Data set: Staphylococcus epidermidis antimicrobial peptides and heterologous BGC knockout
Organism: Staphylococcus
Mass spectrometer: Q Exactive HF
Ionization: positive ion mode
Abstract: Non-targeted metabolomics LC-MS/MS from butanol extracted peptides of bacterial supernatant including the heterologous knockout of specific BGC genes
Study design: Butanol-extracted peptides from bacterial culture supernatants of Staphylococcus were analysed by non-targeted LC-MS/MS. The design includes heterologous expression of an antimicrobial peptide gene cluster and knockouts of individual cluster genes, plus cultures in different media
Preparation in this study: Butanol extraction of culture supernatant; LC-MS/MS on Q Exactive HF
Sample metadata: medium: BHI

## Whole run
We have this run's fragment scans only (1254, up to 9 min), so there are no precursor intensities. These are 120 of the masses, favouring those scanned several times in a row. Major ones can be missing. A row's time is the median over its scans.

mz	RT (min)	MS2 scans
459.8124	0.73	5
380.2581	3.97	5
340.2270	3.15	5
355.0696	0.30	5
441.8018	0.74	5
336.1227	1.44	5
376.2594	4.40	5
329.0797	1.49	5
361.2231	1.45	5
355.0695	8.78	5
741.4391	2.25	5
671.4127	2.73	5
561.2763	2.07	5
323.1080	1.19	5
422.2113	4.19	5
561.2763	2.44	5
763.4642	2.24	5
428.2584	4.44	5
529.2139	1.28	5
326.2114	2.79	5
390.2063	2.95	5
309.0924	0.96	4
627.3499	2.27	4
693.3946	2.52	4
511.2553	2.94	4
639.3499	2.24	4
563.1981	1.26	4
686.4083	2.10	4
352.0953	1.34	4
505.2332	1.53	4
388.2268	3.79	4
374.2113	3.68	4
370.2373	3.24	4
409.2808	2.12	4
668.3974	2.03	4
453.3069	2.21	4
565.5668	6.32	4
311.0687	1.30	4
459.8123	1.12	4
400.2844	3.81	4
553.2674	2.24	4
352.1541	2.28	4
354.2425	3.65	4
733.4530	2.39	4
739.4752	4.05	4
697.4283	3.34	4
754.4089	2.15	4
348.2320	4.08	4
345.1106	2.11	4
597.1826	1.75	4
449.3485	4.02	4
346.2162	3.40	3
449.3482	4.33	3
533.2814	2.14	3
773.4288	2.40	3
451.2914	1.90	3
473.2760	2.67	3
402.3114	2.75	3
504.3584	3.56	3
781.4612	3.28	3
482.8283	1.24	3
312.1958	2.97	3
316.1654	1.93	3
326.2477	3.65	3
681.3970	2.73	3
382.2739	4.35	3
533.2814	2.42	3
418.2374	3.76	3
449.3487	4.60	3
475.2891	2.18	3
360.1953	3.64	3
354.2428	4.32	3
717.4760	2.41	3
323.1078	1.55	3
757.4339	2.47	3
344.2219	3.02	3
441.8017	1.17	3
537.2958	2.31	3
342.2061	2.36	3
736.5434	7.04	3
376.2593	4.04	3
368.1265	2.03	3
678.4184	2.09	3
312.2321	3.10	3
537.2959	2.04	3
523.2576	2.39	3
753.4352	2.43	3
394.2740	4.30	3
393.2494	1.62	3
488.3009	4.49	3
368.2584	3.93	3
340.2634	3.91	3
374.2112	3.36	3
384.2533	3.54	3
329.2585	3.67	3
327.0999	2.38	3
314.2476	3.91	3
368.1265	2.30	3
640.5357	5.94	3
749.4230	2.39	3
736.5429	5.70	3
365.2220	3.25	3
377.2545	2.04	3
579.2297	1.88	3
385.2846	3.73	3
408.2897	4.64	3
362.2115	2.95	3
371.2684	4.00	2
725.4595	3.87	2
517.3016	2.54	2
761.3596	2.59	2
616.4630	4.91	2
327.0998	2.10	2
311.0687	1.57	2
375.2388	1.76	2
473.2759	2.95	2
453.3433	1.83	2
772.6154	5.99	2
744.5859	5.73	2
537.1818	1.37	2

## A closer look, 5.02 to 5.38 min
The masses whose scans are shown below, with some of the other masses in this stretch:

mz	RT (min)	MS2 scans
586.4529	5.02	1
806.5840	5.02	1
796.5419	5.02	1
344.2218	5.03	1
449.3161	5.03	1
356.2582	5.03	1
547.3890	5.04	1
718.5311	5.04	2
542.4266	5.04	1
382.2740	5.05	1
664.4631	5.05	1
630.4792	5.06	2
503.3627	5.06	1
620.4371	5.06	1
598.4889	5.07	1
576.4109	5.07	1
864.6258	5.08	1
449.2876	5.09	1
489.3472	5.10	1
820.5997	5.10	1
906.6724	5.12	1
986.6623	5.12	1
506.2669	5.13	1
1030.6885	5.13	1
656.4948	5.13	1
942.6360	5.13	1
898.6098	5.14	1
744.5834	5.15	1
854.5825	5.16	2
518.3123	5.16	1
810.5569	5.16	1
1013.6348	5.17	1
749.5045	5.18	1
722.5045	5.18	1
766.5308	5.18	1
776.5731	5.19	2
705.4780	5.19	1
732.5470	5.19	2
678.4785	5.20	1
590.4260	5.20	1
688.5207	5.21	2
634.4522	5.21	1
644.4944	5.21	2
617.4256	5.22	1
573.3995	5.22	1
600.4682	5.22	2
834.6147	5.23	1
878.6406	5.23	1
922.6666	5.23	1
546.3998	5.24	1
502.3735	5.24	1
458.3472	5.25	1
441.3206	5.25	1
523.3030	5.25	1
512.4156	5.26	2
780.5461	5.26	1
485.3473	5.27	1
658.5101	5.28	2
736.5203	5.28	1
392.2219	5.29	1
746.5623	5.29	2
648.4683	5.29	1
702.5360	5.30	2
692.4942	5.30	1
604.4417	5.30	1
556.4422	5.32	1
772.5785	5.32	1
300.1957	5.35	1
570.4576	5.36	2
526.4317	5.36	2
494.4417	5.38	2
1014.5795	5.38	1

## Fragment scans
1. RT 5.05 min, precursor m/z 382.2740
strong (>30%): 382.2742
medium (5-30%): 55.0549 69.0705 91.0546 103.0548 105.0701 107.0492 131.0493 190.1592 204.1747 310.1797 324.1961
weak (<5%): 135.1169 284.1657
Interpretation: The ion is C25H36NO2+. (p = 0.98).
Fragment ions: 55.0549 = C4H7+; 69.0705 = C5H9+; 91.0546 = C7H7+; 103.0548 = C8H7+; 105.0701 = C8H9+; 107.0492 = C7H7O+; 131.0493 = C9H7O+; 135.1169 = C10H15+; 190.1592 = C13H20N+; 204.1747 = C14H22N+; 284.1657 = C18H22NO2+ (loss of C7H14); 324.1961 = C21H26NO2+ (loss of C4H10); 382.2742 = C25H36NO2+ (precursor)

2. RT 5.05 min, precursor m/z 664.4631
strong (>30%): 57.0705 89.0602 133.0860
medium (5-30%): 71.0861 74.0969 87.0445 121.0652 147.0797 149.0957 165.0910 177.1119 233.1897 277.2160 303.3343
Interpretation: The ion is C34H66NO11+. (p = 1.00).
Fragment ions: 57.0705 = C4H9+; 71.0861 = C5H11+; 87.0445 = C4H7O2+; 89.0602 = C4H9O2+; 121.0652 = C8H9O+; 133.0860 = C6H13O3+; 149.0957 = C10H13O+; 165.0910 = C10H13O2+; 177.1119 = C8H17O4+; 233.1897 = C16H25O+; 277.2160 = C18H29O2+

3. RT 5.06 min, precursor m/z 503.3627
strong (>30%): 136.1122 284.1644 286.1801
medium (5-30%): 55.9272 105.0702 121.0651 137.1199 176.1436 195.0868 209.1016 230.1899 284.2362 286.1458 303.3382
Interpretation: Ranked ion formulas (unconfirmed): C33H47N2O2+ 0.52. Top candidate: [M+H]+ of C33H46N2O2. Assuming C33H47N2O2+: fragment formulas: 286.1801 C18H24NO2+, 284.1644 C18H22NO2+, 176.1436 C12H18N+, 136.1122 C9H14N+, 121.0651 C8H9O+, 105.0702 C8H9+. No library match.

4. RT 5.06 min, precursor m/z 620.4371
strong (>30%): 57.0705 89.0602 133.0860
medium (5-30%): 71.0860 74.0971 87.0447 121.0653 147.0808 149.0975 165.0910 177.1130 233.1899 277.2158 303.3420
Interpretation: Likely formula C32H58O10 ([M+NH4]+, ion C32H62NO10+). (p = 0.96).
Fragment ions: 57.0705 = C4H9+; 71.0860 = C5H11+; 87.0447 = C4H7O2+; 89.0602 = C4H9O2+; 121.0653 = C8H9O+; 133.0860 = C6H13O3+; 147.0808 = C10H11O+; 165.0910 = C10H13O2+; 177.1130 = C8H17O4+; 233.1899 = C16H25O+
Structure candidates for C32H58O10 [M+NH4]+, most likely first: 0.48 Igepal CA, CC(C)(C)CC(C)(C)c1ccc(OCCOCCOCCOCCOCCOCCOCCOCCOCCO)cc1; 0.10 CCCCCCCCc1ccc(OCCOCCOCCOCCOCCOCCOCCOCCOCCO)cc1; 0.42 other

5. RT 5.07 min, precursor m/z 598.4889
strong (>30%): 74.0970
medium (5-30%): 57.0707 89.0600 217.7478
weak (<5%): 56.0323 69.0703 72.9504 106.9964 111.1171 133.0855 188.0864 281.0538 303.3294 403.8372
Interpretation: Low-mass fragments fit 89.0600 C4H9O2+, 74.0970 C4H12N+. No formula scored well. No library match.

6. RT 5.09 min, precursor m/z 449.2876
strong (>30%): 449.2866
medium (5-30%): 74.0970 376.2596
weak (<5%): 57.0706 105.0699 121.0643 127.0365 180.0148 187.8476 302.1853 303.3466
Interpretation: Low-mass fragments fit 105.0699 C8H9+, 74.0970 C4H12N+. No formula scored well. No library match.

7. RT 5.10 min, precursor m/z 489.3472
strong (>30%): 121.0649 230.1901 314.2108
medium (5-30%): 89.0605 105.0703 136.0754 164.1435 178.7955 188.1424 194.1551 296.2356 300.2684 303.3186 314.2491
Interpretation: Low-mass fragments fit 164.1435 C11H18N+, 121.0649 C8H9O+, 105.0703 C8H9+. No formula scored well. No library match.

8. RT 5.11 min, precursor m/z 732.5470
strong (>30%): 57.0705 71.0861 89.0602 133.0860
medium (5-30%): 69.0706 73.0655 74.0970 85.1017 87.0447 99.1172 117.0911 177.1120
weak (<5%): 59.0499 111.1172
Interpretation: Likely formula C36H74O13 ([M+NH4]+, ion C36H78NO13+). (p = 0.90). Class: Organooxygen compounds.
Fragment ions: 57.0705 = C4H9+; 59.0499 = C3H7O+; 69.0706 = C5H9+; 71.0861 = C5H11+; 73.0655 = C4H9O+; 85.1017 = C6H13+; 87.0447 = C4H7O2+; 89.0602 = C4H9O2+; 99.1172 = C7H15+; 111.1172 = C8H15+; 117.0911 = C6H13O2+; 133.0860 = C6H13O3+; 177.1120 = C8H17O4+
Structure candidates for C36H74O13 [M+NH4]+, most likely first: 0.46 CCCCCCCCCCCCOCCOCCOCCOCCOCCOCCOCCOCCOCCOCCOCCOCCO; 0.54 other

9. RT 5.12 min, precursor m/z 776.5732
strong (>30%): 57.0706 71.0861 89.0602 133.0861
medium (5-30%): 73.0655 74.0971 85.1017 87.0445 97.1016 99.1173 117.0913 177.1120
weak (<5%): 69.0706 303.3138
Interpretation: Likely formula C38H78O14 ([M+NH4]+, ion C38H82NO14+). (p = 0.93). Class: Organooxygen compounds.
Fragment ions: 57.0706 = C4H9+; 69.0706 = C5H9+; 71.0861 = C5H11+; 73.0655 = C4H9O+; 85.1017 = C6H13+; 87.0445 = C4H7O2+; 89.0602 = C4H9O2+; 97.1016 = C7H13+; 99.1173 = C7H15+; 117.0913 = C6H13O2+; 133.0861 = C6H13O3+; 177.1120 = C8H17O4+
Structure candidates for C38H78O14 [M+NH4]+, most likely first: 0.47 CCCCCCCCCCCCOCCOCCOCCOCCOCCOCCOCCOCCOCCOCCOCCOCCOCCO; 0.53 other

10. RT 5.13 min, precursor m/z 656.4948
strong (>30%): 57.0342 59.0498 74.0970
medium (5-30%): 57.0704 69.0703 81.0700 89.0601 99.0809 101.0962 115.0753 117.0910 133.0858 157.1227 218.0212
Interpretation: The ion is C33H70NO11+. (p = 0.98). Class: Organooxygen compounds.
Fragment ions: 57.0342 = C3H5O+; 57.0704 = C4H9+; 59.0498 = C3H7O+; 69.0703 = C5H9+; 81.0700 = C6H9+; 89.0601 = C4H9O2+; 99.0809 = C6H11O+; 101.0962 = C6H13O+; 115.0753 = C6H11O2+; 117.0910 = C6H13O2+; 133.0858 = C6H13O3+; 157.1227 = C9H17O2+

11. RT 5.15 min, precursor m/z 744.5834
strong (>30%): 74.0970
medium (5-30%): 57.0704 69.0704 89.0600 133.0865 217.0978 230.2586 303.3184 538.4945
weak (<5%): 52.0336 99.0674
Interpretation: The ion is C38H82NO12+. (p = 0.92).
Fragment ions: 57.0704 = C4H9+; 69.0704 = C5H9+; 89.0600 = C4H9O2+; 133.0865 = C6H13O3+

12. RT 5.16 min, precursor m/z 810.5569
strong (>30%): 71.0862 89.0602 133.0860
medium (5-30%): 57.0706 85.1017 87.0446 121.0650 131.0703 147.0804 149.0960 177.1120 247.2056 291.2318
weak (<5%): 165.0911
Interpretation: Likely formula C41H76O14 ([M+NH4]+, ion C41H80NO14+). (p = 0.93). Class: Phenol ethers.
Fragment ions: 57.0706 = C4H9+; 71.0862 = C5H11+; 85.1017 = C6H13+; 87.0446 = C4H7O2+; 89.0602 = C4H9O2+; 121.0650 = C8H9O+; 131.0703 = C6H11O3+; 133.0860 = C6H13O3+; 147.0804 = C10H11O+; 149.0960 = C10H13O+; 165.0911 = C10H13O2+; 177.1120 = C8H17O4+; 247.2056 = C17H27O+; 291.2318 = C19H31O2+
Structure candidates for C41H76O14 [M+NH4]+, most likely first: 0.46 CCCCCCCCCc1ccc(OCCOCCOCCOCCOCCOCCOCCOCCOCCOCCOCCOCCOCCO)cc1; 0.07 CCCCCCC(C)(C)c1ccc(OCCOCCOCCOCCOCCOCCOCCOCCOCCOCCOCCOCCOCCO)cc1; 0.05 CCC(C)CCC(CC)c1ccc(OCCOCCOCCOCCOCCOCCOCCOCCOCCOCCOCCOCCOCCO)cc1; 0.04 CCCCCC(C)(CC)c1ccc(OCCOCCOCCOCCOCCOCCOCCOCCOCCOCCOCCOCCOCCO)cc1; 0.38 other

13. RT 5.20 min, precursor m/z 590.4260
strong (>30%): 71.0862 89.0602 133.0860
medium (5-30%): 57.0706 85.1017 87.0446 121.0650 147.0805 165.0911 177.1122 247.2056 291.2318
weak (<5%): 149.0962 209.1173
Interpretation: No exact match. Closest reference: Nonoxynol-9, CCCCCCCCCc1ccc(OCCOCCOCCOCCOCCOCCOCCOCCOCCO)cc1 ([M+NH4]+ 634.4525), shifted by -44.0262 (-C2H4O). That gives C31H56O9 ([M+NH4]+).
Fragment ions: 57.0706 = C4H9+; 71.0862 = C5H11+; 85.1017 = C6H13+; 87.0446 = C4H7O2+; 121.0650 = C8H9O+; 147.0805 = C10H11O+; 149.0962 = C10H13O+; 165.0911 = C10H13O2+; 209.1173 = C12H17O3+; 247.2056 = C17H27O+; 291.2318 = C19H31O2+

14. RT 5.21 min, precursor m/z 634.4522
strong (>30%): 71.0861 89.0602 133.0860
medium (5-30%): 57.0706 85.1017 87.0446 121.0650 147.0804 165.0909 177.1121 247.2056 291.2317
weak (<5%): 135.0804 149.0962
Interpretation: Neutral formula C33H60O10 ([M+NH4]+); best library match Nonoxynol-9, SMILES CCCCCCCCCc1ccc(OCCOCCOCCOCCOCCOCCOCCOCCOCCO)cc1. No standard was run, so an isomer is possible. (Benzenoids / Phenol ethers).
Fragment ions: 57.0706 = C4H9+; 71.0861 = C5H11+; 85.1017 = C6H13+; 87.0446 = C4H7O2+; 89.0602 = C4H9O2+; 121.0650 = C8H9O+; 133.0860 = C6H13O3+; 135.0804 = C9H11O+; 147.0804 = C10H11O+; 149.0962 = C10H13O+; 165.0909 = C10H13O2+; 177.1121 = C8H17O4+; 247.2056 = C17H27O+; 291.2317 = C19H31O2+

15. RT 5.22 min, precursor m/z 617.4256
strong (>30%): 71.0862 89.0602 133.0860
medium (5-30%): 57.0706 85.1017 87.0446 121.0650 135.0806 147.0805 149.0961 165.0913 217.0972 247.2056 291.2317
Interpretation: Appears at about the same time as scan 14, and together they fit one molecule, C33H60O10, as [M+NH4]+ there and [M+H]+ here. Likely Nonoxynol-9, CCCCCCCCCc1ccc(OCCOCCOCCOCCOCCOCCOCCOCCOCCO)cc1 (C33H60O10, [M+H]+). (p = 0.74). Class: Phenol ethers.
Fragment ions: 57.0706 = C4H9+; 71.0862 = C5H11+; 85.1017 = C6H13+; 87.0446 = C4H7O2+; 89.0602 = C4H9O2+; 121.0650 = C8H9O+; 133.0860 = C6H13O3+; 135.0806 = C9H11O+; 147.0805 = C10H11O+; 149.0961 = C10H13O+; 165.0913 = C10H13O2+; 247.2056 = C17H27O+; 291.2317 = C19H31O2+
Structure candidates for C33H60O10 [M+H]+, most likely first: 0.74 Nonoxynol-9, CCCCCCCCCc1ccc(OCCOCCOCCOCCOCCOCCOCCOCCOCCO)cc1; 0.04 CCC(C)CC(C)(CC)c1ccc(OCCOCCOCCOCCOCCOCCOCCOCCOCCO)cc1; 0.22 other

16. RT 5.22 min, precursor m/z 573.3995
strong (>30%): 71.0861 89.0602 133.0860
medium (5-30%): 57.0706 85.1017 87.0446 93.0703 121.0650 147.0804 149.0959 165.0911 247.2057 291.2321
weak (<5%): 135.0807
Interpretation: Comes out with scan 13, and the two masses fit one molecule, C31H56O9, as [M+NH4]+ there and [M+H]+ here. Tentatively CCCCCCCCCc1ccc(OCCOCCOCCOCCOCCOCCOCCOCCO)cc1 or a related isomer (C31H56O9, [M+H]+). (p = 0.53). Class: Phenol ethers.
Fragment ions: 57.0706 = C4H9+; 71.0861 = C5H11+; 85.1017 = C6H13+; 87.0446 = C4H7O2+; 93.0703 = C7H9+; 121.0650 = C8H9O+; 135.0807 = C9H11O+; 147.0804 = C10H11O+; 149.0959 = C10H13O+; 165.0911 = C10H13O2+; 247.2057 = C17H27O+; 291.2321 = C19H31O2+
Structure candidates for C31H56O9 [M+H]+, most likely first: 0.36 CCCCCCCCCc1ccc(OCCOCCOCCOCCOCCOCCOCCOCCO)cc1; 0.04 CCCCCCC(C)(C)c1ccc(OCCOCCOCCOCCOCCOCCOCCOCCO)cc1; 0.03 CCCCC(CCCC)c1ccc(OCCOCCOCCOCCOCCOCCOCCOCCO)cc1; 0.57 other

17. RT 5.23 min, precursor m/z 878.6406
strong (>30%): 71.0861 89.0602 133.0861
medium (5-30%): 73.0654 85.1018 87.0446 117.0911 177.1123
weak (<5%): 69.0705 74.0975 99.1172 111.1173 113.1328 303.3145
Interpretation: Tentatively CCCCCCCCCCCCCOCCOCCOCCOCCOCCOCCOCCOCCOCCOCCOCCOCCOCCOCCOCCO or a related isomer (C43H88O16, [M+NH4]+). (p = 0.51).
Fragment ions: 69.0705 = C5H9+; 71.0861 = C5H11+; 73.0654 = C4H9O+; 85.1018 = C6H13+; 87.0446 = C4H7O2+; 89.0602 = C4H9O2+; 113.1328 = C8H17+; 117.0911 = C6H13O2+; 133.0861 = C6H13O3+; 177.1123 = C8H17O4+
Structure candidates for C43H88O16 [M+NH4]+, most likely first: 0.28 CCCCCCCCCCCCCOCCOCCOCCOCCOCCOCCOCCOCCOCCOCCOCCOCCOCCOCCOCCO; 0.07 CC(C)CCCCCCCCCCOCCOCCOCCOCCOCCOCCOCCOCCOCCOCCOCCOCCOCCOCCOCCO; 0.65 other

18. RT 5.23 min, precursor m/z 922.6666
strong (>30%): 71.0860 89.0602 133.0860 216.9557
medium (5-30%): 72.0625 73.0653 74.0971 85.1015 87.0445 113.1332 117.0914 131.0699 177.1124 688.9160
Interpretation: Likely formula C45H92O17 ([M+NH4]+, ion C45H96NO17+). (p = 0.83). Class: Organooxygen compounds.
Fragment ions: 71.0860 = C5H11+; 73.0653 = C4H9O+; 85.1015 = C6H13+; 87.0445 = C4H7O2+; 89.0602 = C4H9O2+; 113.1332 = C8H17+; 117.0914 = C6H13O2+; 131.0699 = C6H11O3+; 133.0860 = C6H13O3+; 177.1124 = C8H17O4+
Structure candidates for C45H92O17 [M+NH4]+, most likely first: 0.41 CCCCCCCCCCCCCOCCOCCOCCOCCOCCOCCOCCOCCOCCOCCOCCOCCOCCOCCOCCOCCO; 0.03 CC(C)CCCCCCCCCCOCCOCCOCCOCCOCCOCCOCCOCCOCCOCCOCCOCCOCCOCCOCCOCCO; 0.56 other

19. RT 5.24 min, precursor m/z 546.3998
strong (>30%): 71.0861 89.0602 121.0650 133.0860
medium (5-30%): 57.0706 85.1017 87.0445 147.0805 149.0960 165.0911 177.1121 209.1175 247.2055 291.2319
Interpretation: Tentatively CCCCCCCCCc1ccc(OCCOCCOCCOCCOCCOCCOCCO)cc1 (C29H52O8, [M+NH4]+). (p = 0.54). Class: Phenol ethers.
Fragment ions: 57.0706 = C4H9+; 71.0861 = C5H11+; 85.1017 = C6H13+; 87.0445 = C4H7O2+; 121.0650 = C8H9O+; 147.0805 = C10H11O+; 149.0960 = C10H13O+; 165.0911 = C10H13O2+; 209.1175 = C12H17O3+; 247.2055 = C17H27O+; 291.2319 = C19H31O2+
Structure candidates for C29H52O8 [M+NH4]+, most likely first: 0.54 CCCCCCCCCc1ccc(OCCOCCOCCOCCOCCOCCOCCO)cc1; 0.09 CCCCCCC(C)(C)c1ccc(OCCOCCOCCOCCOCCOCCOCCO)cc1; 0.04 CCC(C)CCC(CC)c1ccc(OCCOCCOCCOCCOCCOCCOCCO)cc1; 0.33 other

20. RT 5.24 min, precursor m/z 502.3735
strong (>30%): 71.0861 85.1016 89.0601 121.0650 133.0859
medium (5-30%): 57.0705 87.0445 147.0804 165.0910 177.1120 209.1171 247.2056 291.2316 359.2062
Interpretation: Likely formula C27H48O7 ([M+NH4]+, ion C27H52NO7+). (p = 0.97). Class: Benzene and substituted derivatives.
Fragment ions: 57.0705 = C4H9+; 71.0861 = C5H11+; 85.1016 = C6H13+; 87.0445 = C4H7O2+; 121.0650 = C8H9O+; 147.0804 = C10H11O+; 165.0910 = C10H13O2+; 209.1171 = C12H17O3+; 247.2056 = C17H27O+
Structure candidates for C27H48O7 [M+NH4]+, most likely first: 0.21 CCCCCCC(C)(C)c1ccc(OCCOCCOCCOCCOCCOCCO)cc1; 0.14 CCCCCCCCCc1ccc(OCCOCCOCCOCCOCCOCCO)cc1; 0.65 other

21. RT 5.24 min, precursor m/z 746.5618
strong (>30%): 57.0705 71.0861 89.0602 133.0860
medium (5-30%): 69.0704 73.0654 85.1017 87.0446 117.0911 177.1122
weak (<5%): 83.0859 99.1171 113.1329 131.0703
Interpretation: Likely formula C37H76O13 ([M+NH4]+, ion C37H80NO13+). (p = 0.98). Class: Organooxygen compounds.
Fragment ions: 57.0705 = C4H9+; 69.0704 = C5H9+; 71.0861 = C5H11+; 73.0654 = C4H9O+; 85.1017 = C6H13+; 87.0446 = C4H7O2+; 89.0602 = C4H9O2+; 99.1171 = C7H15+; 117.0911 = C6H13O2+; 133.0860 = C6H13O3+; 177.1122 = C8H17O4+

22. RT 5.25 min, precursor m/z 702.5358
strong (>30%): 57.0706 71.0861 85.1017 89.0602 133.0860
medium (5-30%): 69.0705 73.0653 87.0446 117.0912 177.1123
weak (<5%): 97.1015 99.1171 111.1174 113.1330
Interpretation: Likely formula C35H72O12 ([M+NH4]+, ion C35H76NO12+). (p = 0.96). Class: Organooxygen compounds.
Fragment ions: 57.0706 = C4H9+; 69.0705 = C5H9+; 71.0861 = C5H11+; 73.0653 = C4H9O+; 85.1017 = C6H13+; 87.0446 = C4H7O2+; 89.0602 = C4H9O2+; 99.1171 = C7H15+; 117.0912 = C6H13O2+; 133.0860 = C6H13O3+; 177.1123 = C8H17O4+

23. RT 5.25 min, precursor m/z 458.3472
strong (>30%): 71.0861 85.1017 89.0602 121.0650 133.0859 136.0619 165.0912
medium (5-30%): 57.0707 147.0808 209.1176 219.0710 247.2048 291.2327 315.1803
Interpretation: Tentatively CCCCCCCCCc1ccc(OCCOCCOCCOCCOCCO)cc1 or a related isomer (C25H44O6, [M+NH4]+). (p = 0.51). Class: Benzene and substituted derivatives.
Fragment ions: 57.0707 = C4H9+; 71.0861 = C5H11+; 85.1017 = C6H13+; 121.0650 = C8H9O+; 147.0808 = C10H11O+; 165.0912 = C10H13O2+; 209.1176 = C12H17O3+; 315.1803 = C16H27O6+
Structure candidates for C25H44O6 [M+NH4]+, most likely first: 0.17 CCCCCCCCCc1ccc(OCCOCCOCCOCCOCCO)cc1; 0.13 CCCCCCC(C)(C)c1ccc(OCCOCCOCCOCCOCCO)cc1; 0.70 other

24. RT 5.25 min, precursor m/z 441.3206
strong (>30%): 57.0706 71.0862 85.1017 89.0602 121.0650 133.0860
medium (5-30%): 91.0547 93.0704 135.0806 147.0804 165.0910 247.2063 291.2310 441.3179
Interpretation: Appears at about the same time as scan 23, and together they fit one molecule, C25H44O6, as [M+NH4]+ there and [M+H]+ here. Tentatively CCCCCCCCCc1ccc(OCCOCCOCCOCCOCCO)cc1 or a related isomer (C25H44O6, [M+H]+). (p = 0.52).
Fragment ions: 57.0706 = C4H9+; 71.0862 = C5H11+; 85.1017 = C6H13+; 91.0547 = C7H7+; 93.0704 = C7H9+; 121.0650 = C8H9O+; 135.0806 = C9H11O+; 147.0804 = C10H11O+; 165.0910 = C10H13O2+; 247.2063 = C17H27O+; 441.3179 = C25H45O6+ (precursor)
Structure candidates for C25H44O6 [M+H]+, most likely first: 0.28 CCCCCCCCCc1ccc(OCCOCCOCCOCCOCCO)cc1; 0.14 CCCCCCC(C)(C)c1ccc(OCCOCCOCCOCCOCCO)cc1; 0.58 other

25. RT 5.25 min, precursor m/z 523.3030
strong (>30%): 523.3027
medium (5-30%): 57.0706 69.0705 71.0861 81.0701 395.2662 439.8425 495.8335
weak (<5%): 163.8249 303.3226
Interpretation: Comes out with scan 20, and together they fit one molecule, C27H48O7, as [M+NH4]+ there and [M+K]+ here. So this ion is probably C27H48KO7+.

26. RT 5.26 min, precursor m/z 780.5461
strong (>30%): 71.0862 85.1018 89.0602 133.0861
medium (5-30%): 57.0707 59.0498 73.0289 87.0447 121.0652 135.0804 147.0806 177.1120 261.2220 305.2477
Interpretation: Likely formula C40H74O13 ([M+NH4]+, ion C40H78NO13+). (p = 0.89).
Fragment ions: 57.0707 = C4H9+; 59.0498 = C3H7O+; 71.0862 = C5H11+; 73.0289 = C3H5O2+; 85.1018 = C6H13+; 87.0447 = C4H7O2+; 89.0602 = C4H9O2+; 121.0652 = C8H9O+; 133.0861 = C6H13O3+; 135.0804 = C9H11O+; 147.0806 = C10H11O+; 177.1120 = C8H17O4+; 261.2220 = C18H29O+; 305.2477 = C20H33O2+
Structure candidates for C40H74O13 [M+NH4]+, most likely first: 0.13 CCCCCCCCCCc1ccc(OCCOCCOCCOCCOCCOCCOCCOCCOCCOCCOCCOCCO)cc1 (in silico); 0.87 other

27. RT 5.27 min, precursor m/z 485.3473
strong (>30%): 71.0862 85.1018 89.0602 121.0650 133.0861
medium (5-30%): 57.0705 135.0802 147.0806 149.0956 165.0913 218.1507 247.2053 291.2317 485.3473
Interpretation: Comes out with scan 20, and together they fit one molecule, C27H48O7, as [M+NH4]+ there and [M+H]+ here. Tentatively CCCCCCCCCc1ccc(OCCOCCOCCOCCOCCOCCO)cc1 or a related isomer (C27H48O7, [M+H]+). (p = 0.53). Class: Phenol ethers.
Fragment ions: 57.0705 = C4H9+; 71.0862 = C5H11+; 85.1018 = C6H13+; 121.0650 = C8H9O+; 135.0802 = C9H11O+; 147.0806 = C10H11O+; 149.0956 = C10H13O+; 165.0913 = C10H13O2+; 291.2317 = C19H31O2+; 485.3473 = C27H49O7+ (precursor)
Structure candidates for C27H48O7 [M+H]+, most likely first: 0.32 CCCCCCCCCc1ccc(OCCOCCOCCOCCOCCOCCO)cc1; 0.12 CCCCCCC(C)(C)c1ccc(OCCOCCOCCOCCOCCOCCO)cc1; 0.04 CCC(C)CCC(CC)c1ccc(OCCOCCOCCOCCOCCOCCO)cc1; 0.52 other

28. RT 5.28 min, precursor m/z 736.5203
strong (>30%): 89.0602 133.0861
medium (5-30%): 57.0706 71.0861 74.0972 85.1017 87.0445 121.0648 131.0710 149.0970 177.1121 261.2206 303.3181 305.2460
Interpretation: Likely formula C38H70O12 ([M+NH4]+, ion C38H74NO12+). (p = 0.79).
Fragment ions: 57.0706 = C4H9+; 71.0861 = C5H11+; 85.1017 = C6H13+; 87.0445 = C4H7O2+; 89.0602 = C4H9O2+; 121.0648 = C8H9O+; 131.0710 = C6H11O3+; 133.0861 = C6H13O3+; 149.0970 = C10H13O+; 177.1121 = C8H17O4+
Structure candidates for C38H70O12 [M+NH4]+, most likely first: 0.12 CCCCCCCCCCc1ccc(OCCOCCOCCOCCOCCOCCOCCOCCOCCOCCOCCO)cc1 (in silico); 0.88 other

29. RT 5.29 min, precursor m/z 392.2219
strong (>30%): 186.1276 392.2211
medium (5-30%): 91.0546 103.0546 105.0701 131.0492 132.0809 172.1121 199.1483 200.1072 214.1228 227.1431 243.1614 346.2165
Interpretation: The ion is C25H30NO3+. (p = 0.99).
Fragment ions: 91.0546 = C7H7+; 103.0546 = C8H7+; 105.0701 = C8H9+; 131.0492 = C9H7O+; 132.0809 = C9H10N+; 172.1121 = C12H14N+; 186.1276 = C13H16N+; 199.1483 = C15H19+; 200.1072 = C13H14NO+; 214.1228 = C14H16NO+; 227.1431 = C16H19O+; 346.2165 = C24H28NO+ (loss of CH2O2); 392.2211 = C25H30NO3+ (precursor)

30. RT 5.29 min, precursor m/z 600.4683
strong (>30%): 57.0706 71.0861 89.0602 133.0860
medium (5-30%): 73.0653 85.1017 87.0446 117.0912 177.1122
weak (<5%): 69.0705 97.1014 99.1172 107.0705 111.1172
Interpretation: C30H62O10, seen as [M+NH4]+. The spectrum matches Polidocanol, CCCCCCCCCCCCOCCOCCOCCOCCOCCOCCOCCOCCOCCO (MSI level 2). Branching and double-bond position are not determined by this spectrum. (Organooxygen compounds).
Fragment ions: 57.0706 = C4H9+; 69.0705 = C5H9+; 71.0861 = C5H11+; 73.0653 = C4H9O+; 85.1017 = C6H13+; 87.0446 = C4H7O2+; 89.0602 = C4H9O2+; 97.1014 = C7H13+; 99.1172 = C7H15+; 107.0705 = C4H11O3+; 111.1172 = C8H15+; 117.0912 = C6H13O2+; 133.0860 = C6H13O3+; 177.1122 = C8H17O4+

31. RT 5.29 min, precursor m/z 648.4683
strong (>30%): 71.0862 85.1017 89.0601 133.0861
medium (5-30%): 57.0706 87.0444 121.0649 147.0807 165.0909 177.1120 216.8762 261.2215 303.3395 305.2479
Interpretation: Level 3: related to the [M+NH4]+ ion of Nonoxynol-9, CCCCCCCCCc1ccc(OCCOCCOCCOCCOCCOCCOCCOCCOCCO)cc1, with +CH2 (+14.0157 Da). So [M+NH4]+ of C34H62O10. Suggests one more CH2 (methylated form or homolog). The scaffold is a hypothesis.
Fragment ions: 57.0706 = C4H9+; 71.0862 = C5H11+; 85.1017 = C6H13+; 87.0444 = C4H7O2+; 121.0649 = C8H9O+; 147.0807 = C10H11O+; 165.0909 = C10H13O2+; 261.2215 = C18H29O+; 305.2479 = C20H33O2+

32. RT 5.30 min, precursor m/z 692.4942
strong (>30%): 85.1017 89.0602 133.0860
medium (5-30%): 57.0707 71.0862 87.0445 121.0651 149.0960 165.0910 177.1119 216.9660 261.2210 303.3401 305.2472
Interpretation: Level 3: related to the [M+NH4]+ ion of Nonoxynol-9, CCCCCCCCCc1ccc(OCCOCCOCCOCCOCCOCCOCCOCCOCCO)cc1, with +C3H6O (+58.0419 Da). Formula C36H66O11, [M+NH4]+. The scaffold is a hypothesis.
Fragment ions: 57.0707 = C4H9+; 71.0862 = C5H11+; 85.1017 = C6H13+; 87.0445 = C4H7O2+; 89.0602 = C4H9O2+; 121.0651 = C8H9O+; 133.0860 = C6H13O3+; 149.0960 = C10H13O+; 165.0910 = C10H13O2+; 177.1119 = C8H17O4+

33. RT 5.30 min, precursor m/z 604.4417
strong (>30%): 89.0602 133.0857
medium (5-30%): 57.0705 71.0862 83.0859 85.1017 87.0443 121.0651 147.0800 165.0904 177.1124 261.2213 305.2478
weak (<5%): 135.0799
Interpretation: Likely formula C32H58O9 ([M+NH4]+, ion C32H62NO9+). (p = 0.97). Class: Phenol ethers.
Fragment ions: 57.0705 = C4H9+; 71.0862 = C5H11+; 83.0859 = C6H11+; 85.1017 = C6H13+; 87.0443 = C4H7O2+; 121.0651 = C8H9O+; 135.0799 = C9H11O+; 147.0800 = C10H11O+; 261.2213 = C18H29O+; 305.2478 = C20H33O2+
Structure candidates for C32H58O9 [M+NH4]+, most likely first: 0.14 CCCCCCCCCCc1ccc(OCCOCCOCCOCCOCCOCCOCCOCCO)cc1 (in silico); 0.86 other

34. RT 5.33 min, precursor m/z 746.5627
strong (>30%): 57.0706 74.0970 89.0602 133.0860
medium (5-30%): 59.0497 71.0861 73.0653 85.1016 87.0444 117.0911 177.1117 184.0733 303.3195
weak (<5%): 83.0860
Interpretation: The ion is C37H80NO13+. (p = 0.99). Class: Organooxygen compounds.
Fragment ions: 57.0706 = C4H9+; 59.0497 = C3H7O+; 71.0861 = C5H11+; 73.0653 = C4H9O+; 83.0860 = C6H11+; 85.1016 = C6H13+; 87.0444 = C4H7O2+; 89.0602 = C4H9O2+; 117.0911 = C6H13O2+; 133.0860 = C6H13O3+; 177.1117 = C8H17O4+

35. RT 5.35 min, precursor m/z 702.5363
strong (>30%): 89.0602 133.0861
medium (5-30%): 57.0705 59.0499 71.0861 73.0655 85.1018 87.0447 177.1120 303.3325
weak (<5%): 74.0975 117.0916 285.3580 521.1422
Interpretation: Likely formula C35H72O12 ([M+NH4]+, ion C35H76NO12+). (p = 0.94). Class: Organooxygen compounds.
Fragment ions: 57.0705 = C4H9+; 59.0499 = C3H7O+; 71.0861 = C5H11+; 73.0655 = C4H9O+; 85.1018 = C6H13+; 87.0447 = C4H7O2+; 89.0602 = C4H9O2+; 133.0861 = C6H13O3+; 177.1120 = C8H17O4+

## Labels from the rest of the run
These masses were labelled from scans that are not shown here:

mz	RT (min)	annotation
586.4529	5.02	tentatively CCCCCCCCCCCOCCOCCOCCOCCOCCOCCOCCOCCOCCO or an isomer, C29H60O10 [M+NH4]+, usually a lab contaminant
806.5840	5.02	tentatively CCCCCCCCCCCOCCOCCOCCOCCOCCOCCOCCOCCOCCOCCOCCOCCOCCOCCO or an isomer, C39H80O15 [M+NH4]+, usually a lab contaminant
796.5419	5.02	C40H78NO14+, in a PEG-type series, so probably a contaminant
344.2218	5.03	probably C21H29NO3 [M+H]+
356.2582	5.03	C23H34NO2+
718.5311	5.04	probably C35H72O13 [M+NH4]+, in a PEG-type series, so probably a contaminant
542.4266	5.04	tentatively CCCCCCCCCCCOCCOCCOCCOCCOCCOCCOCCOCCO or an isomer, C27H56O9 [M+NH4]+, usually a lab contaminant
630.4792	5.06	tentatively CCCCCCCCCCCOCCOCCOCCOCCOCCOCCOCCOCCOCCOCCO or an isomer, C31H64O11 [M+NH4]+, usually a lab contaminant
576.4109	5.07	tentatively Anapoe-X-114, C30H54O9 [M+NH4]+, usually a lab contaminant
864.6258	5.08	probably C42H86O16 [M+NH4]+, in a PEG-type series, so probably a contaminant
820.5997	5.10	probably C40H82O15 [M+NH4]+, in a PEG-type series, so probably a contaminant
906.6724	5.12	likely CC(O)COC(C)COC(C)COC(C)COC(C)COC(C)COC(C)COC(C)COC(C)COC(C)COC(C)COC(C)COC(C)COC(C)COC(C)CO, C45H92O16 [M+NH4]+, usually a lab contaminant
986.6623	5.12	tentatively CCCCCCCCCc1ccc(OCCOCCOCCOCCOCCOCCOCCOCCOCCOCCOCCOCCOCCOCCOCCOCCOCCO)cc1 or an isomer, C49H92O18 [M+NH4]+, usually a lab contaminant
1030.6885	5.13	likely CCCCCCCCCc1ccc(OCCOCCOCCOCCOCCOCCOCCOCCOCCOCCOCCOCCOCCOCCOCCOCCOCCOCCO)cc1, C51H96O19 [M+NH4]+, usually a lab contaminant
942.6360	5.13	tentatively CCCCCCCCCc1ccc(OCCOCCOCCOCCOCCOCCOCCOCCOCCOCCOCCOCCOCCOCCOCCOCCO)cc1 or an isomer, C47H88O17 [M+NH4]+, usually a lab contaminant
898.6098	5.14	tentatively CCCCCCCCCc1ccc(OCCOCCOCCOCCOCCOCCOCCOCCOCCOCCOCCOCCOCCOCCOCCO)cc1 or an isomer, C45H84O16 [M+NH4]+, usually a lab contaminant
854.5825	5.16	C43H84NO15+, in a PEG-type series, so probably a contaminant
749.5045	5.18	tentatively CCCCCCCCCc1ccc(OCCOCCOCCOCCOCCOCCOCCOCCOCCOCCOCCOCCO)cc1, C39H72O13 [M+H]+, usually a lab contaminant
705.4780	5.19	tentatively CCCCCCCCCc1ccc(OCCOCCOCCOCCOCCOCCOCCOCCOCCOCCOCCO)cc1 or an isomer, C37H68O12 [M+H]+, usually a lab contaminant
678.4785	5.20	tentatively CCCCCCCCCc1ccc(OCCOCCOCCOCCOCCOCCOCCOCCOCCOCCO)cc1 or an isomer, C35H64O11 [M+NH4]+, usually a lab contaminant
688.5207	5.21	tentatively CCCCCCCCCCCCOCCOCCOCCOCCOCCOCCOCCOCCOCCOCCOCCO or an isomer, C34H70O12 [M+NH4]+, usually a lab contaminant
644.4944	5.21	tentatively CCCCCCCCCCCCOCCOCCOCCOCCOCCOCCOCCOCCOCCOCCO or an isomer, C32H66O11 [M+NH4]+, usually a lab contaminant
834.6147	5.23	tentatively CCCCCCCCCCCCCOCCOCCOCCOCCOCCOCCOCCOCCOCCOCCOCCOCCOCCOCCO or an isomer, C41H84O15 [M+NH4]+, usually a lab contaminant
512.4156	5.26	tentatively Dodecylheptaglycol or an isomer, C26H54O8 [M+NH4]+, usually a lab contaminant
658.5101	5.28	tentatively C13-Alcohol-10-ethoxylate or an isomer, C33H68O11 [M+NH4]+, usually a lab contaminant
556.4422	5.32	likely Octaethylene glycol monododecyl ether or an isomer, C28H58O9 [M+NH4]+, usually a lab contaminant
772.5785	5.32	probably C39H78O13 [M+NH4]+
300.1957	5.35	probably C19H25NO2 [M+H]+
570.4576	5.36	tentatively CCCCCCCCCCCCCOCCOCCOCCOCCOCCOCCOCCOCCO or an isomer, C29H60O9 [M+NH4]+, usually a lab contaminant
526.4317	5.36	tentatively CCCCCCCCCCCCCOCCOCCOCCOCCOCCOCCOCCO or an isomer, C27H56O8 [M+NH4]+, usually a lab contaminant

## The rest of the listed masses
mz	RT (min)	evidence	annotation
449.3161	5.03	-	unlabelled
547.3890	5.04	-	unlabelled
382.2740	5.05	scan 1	C25H36NO2+
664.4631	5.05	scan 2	C34H66NO11+
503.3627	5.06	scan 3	unlabelled
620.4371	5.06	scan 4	probably C32H58O10 [M+NH4]+
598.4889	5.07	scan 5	unlabelled
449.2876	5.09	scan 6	unlabelled
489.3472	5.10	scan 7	unlabelled
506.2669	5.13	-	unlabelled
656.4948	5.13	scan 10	C33H70NO11+
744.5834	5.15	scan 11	C38H82NO12+
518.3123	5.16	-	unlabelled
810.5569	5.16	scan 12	probably C41H76O14 [M+NH4]+, in a PEG-type series, so probably a contaminant
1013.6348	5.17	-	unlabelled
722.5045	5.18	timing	probably [M+NH4]+ of the molecule that gives 705.4780 (C37H68O12), usually a lab contaminant
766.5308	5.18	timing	probably [M+NH4]+ of the molecule that gives 749.5045 (C39H72O13), usually a lab contaminant
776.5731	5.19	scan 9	probably C38H78O14 [M+NH4]+, in a PEG-type series, so probably a contaminant
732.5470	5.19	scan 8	probably C36H74O13 [M+NH4]+, in a PEG-type series, so probably a contaminant
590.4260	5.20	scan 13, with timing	probably [M+NH4]+ of the molecule that gives 573.3995 (tentatively CCCCCCCCCc1ccc(OCCOCCOCCOCCOCCOCCOCCOCCO)cc1 or an isomer), usually a lab contaminant
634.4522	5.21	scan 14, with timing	probably [M+NH4]+ of the molecule that gives 617.4256 (likely Nonoxynol-9), usually a lab contaminant
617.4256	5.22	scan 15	likely Nonoxynol-9, C33H60O10 [M+H]+, usually a lab contaminant
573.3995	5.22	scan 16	tentatively CCCCCCCCCc1ccc(OCCOCCOCCOCCOCCOCCOCCOCCO)cc1 or an isomer, C31H56O9 [M+H]+, usually a lab contaminant
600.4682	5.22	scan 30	putatively Polidocanol or an isomer, C30H62O10 [M+NH4]+, usually a lab contaminant
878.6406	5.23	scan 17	tentatively CCCCCCCCCCCCCOCCOCCOCCOCCOCCOCCOCCOCCOCCOCCOCCOCCOCCOCCOCCO or an isomer, C43H88O16 [M+NH4]+, usually a lab contaminant
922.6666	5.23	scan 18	probably C45H92O17 [M+NH4]+
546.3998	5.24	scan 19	tentatively CCCCCCCCCc1ccc(OCCOCCOCCOCCOCCOCCOCCO)cc1, C29H52O8 [M+NH4]+, usually a lab contaminant
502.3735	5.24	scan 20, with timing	probably [M+NH4]+ of the molecule that gives 485.3473 (tentatively CCCCCCCCCc1ccc(OCCOCCOCCOCCOCCOCCO)cc1 or an isomer), usually a lab contaminant
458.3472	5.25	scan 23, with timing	probably [M+NH4]+ of the molecule that gives 441.3206 (tentatively CCCCCCCCCc1ccc(OCCOCCOCCOCCOCCO)cc1 or an isomer), usually a lab contaminant
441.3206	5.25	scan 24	tentatively CCCCCCCCCc1ccc(OCCOCCOCCOCCOCCO)cc1 or an isomer, C25H44O6 [M+H]+, usually a lab contaminant
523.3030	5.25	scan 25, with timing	probably [M+K]+ of the molecule that gives 485.3473 (tentatively CCCCCCCCCc1ccc(OCCOCCOCCOCCOCCOCCO)cc1 or an isomer), usually a lab contaminant
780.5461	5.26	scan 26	probably C40H74O13 [M+NH4]+
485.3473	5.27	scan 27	tentatively CCCCCCCCCc1ccc(OCCOCCOCCOCCOCCOCCO)cc1 or an isomer, C27H48O7 [M+H]+, usually a lab contaminant
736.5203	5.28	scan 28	probably C38H70O12 [M+NH4]+
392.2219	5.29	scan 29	C25H30NO3+
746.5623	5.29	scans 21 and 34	probably C37H76O13 [M+NH4]+
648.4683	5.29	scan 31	probably C34H62O10 [M+NH4]+
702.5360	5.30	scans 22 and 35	probably C35H72O12 [M+NH4]+
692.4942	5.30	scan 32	probably C36H66O11 [M+NH4]+
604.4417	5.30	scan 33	probably C32H58O9 [M+NH4]+
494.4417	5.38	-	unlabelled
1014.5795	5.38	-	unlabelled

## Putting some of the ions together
- At 5.18 min, 2 masses probably come from one molecule, tentatively CCCCCCCCCc1ccc(OCCOCCOCCOCCOCCOCCOCCOCCOCCOCCOCCOCCO)cc1 (C39H72O13), usually a lab contaminant: 749.5045 [M+H]+ and 766.5308 [M+NH4]+.
- At 5.19 min, 2 masses probably come from one molecule, tentatively CCCCCCCCCc1ccc(OCCOCCOCCOCCOCCOCCOCCOCCOCCOCCOCCO)cc1 or an isomer (C37H68O12), usually a lab contaminant: 705.4780 [M+H]+ and 722.5045 [M+NH4]+.
- At 5.22 min, 2 masses probably come from one molecule, likely Nonoxynol-9 (C33H60O10), usually a lab contaminant: 617.4256 [M+H]+ and 634.4522 [M+NH4]+.
- At 5.22 min, 2 masses probably come from one molecule, tentatively CCCCCCCCCc1ccc(OCCOCCOCCOCCOCCOCCOCCOCCO)cc1 or an isomer (C31H56O9), usually a lab contaminant: 573.3995 [M+H]+ and 590.4260 [M+NH4]+.
- At 5.25 min, 2 masses probably come from one molecule, tentatively CCCCCCCCCc1ccc(OCCOCCOCCOCCOCCO)cc1 or an isomer (C25H44O6), usually a lab contaminant: 441.3206 [M+H]+ and 458.3472 [M+NH4]+.
- At 5.27 min, 3 masses probably come from one molecule, tentatively CCCCCCCCCc1ccc(OCCOCCOCCOCCOCCOCCO)cc1 or an isomer (C27H48O7), usually a lab contaminant: 485.3473 [M+H]+, 502.3735 [M+NH4]+ and 523.3030 [M+K]+.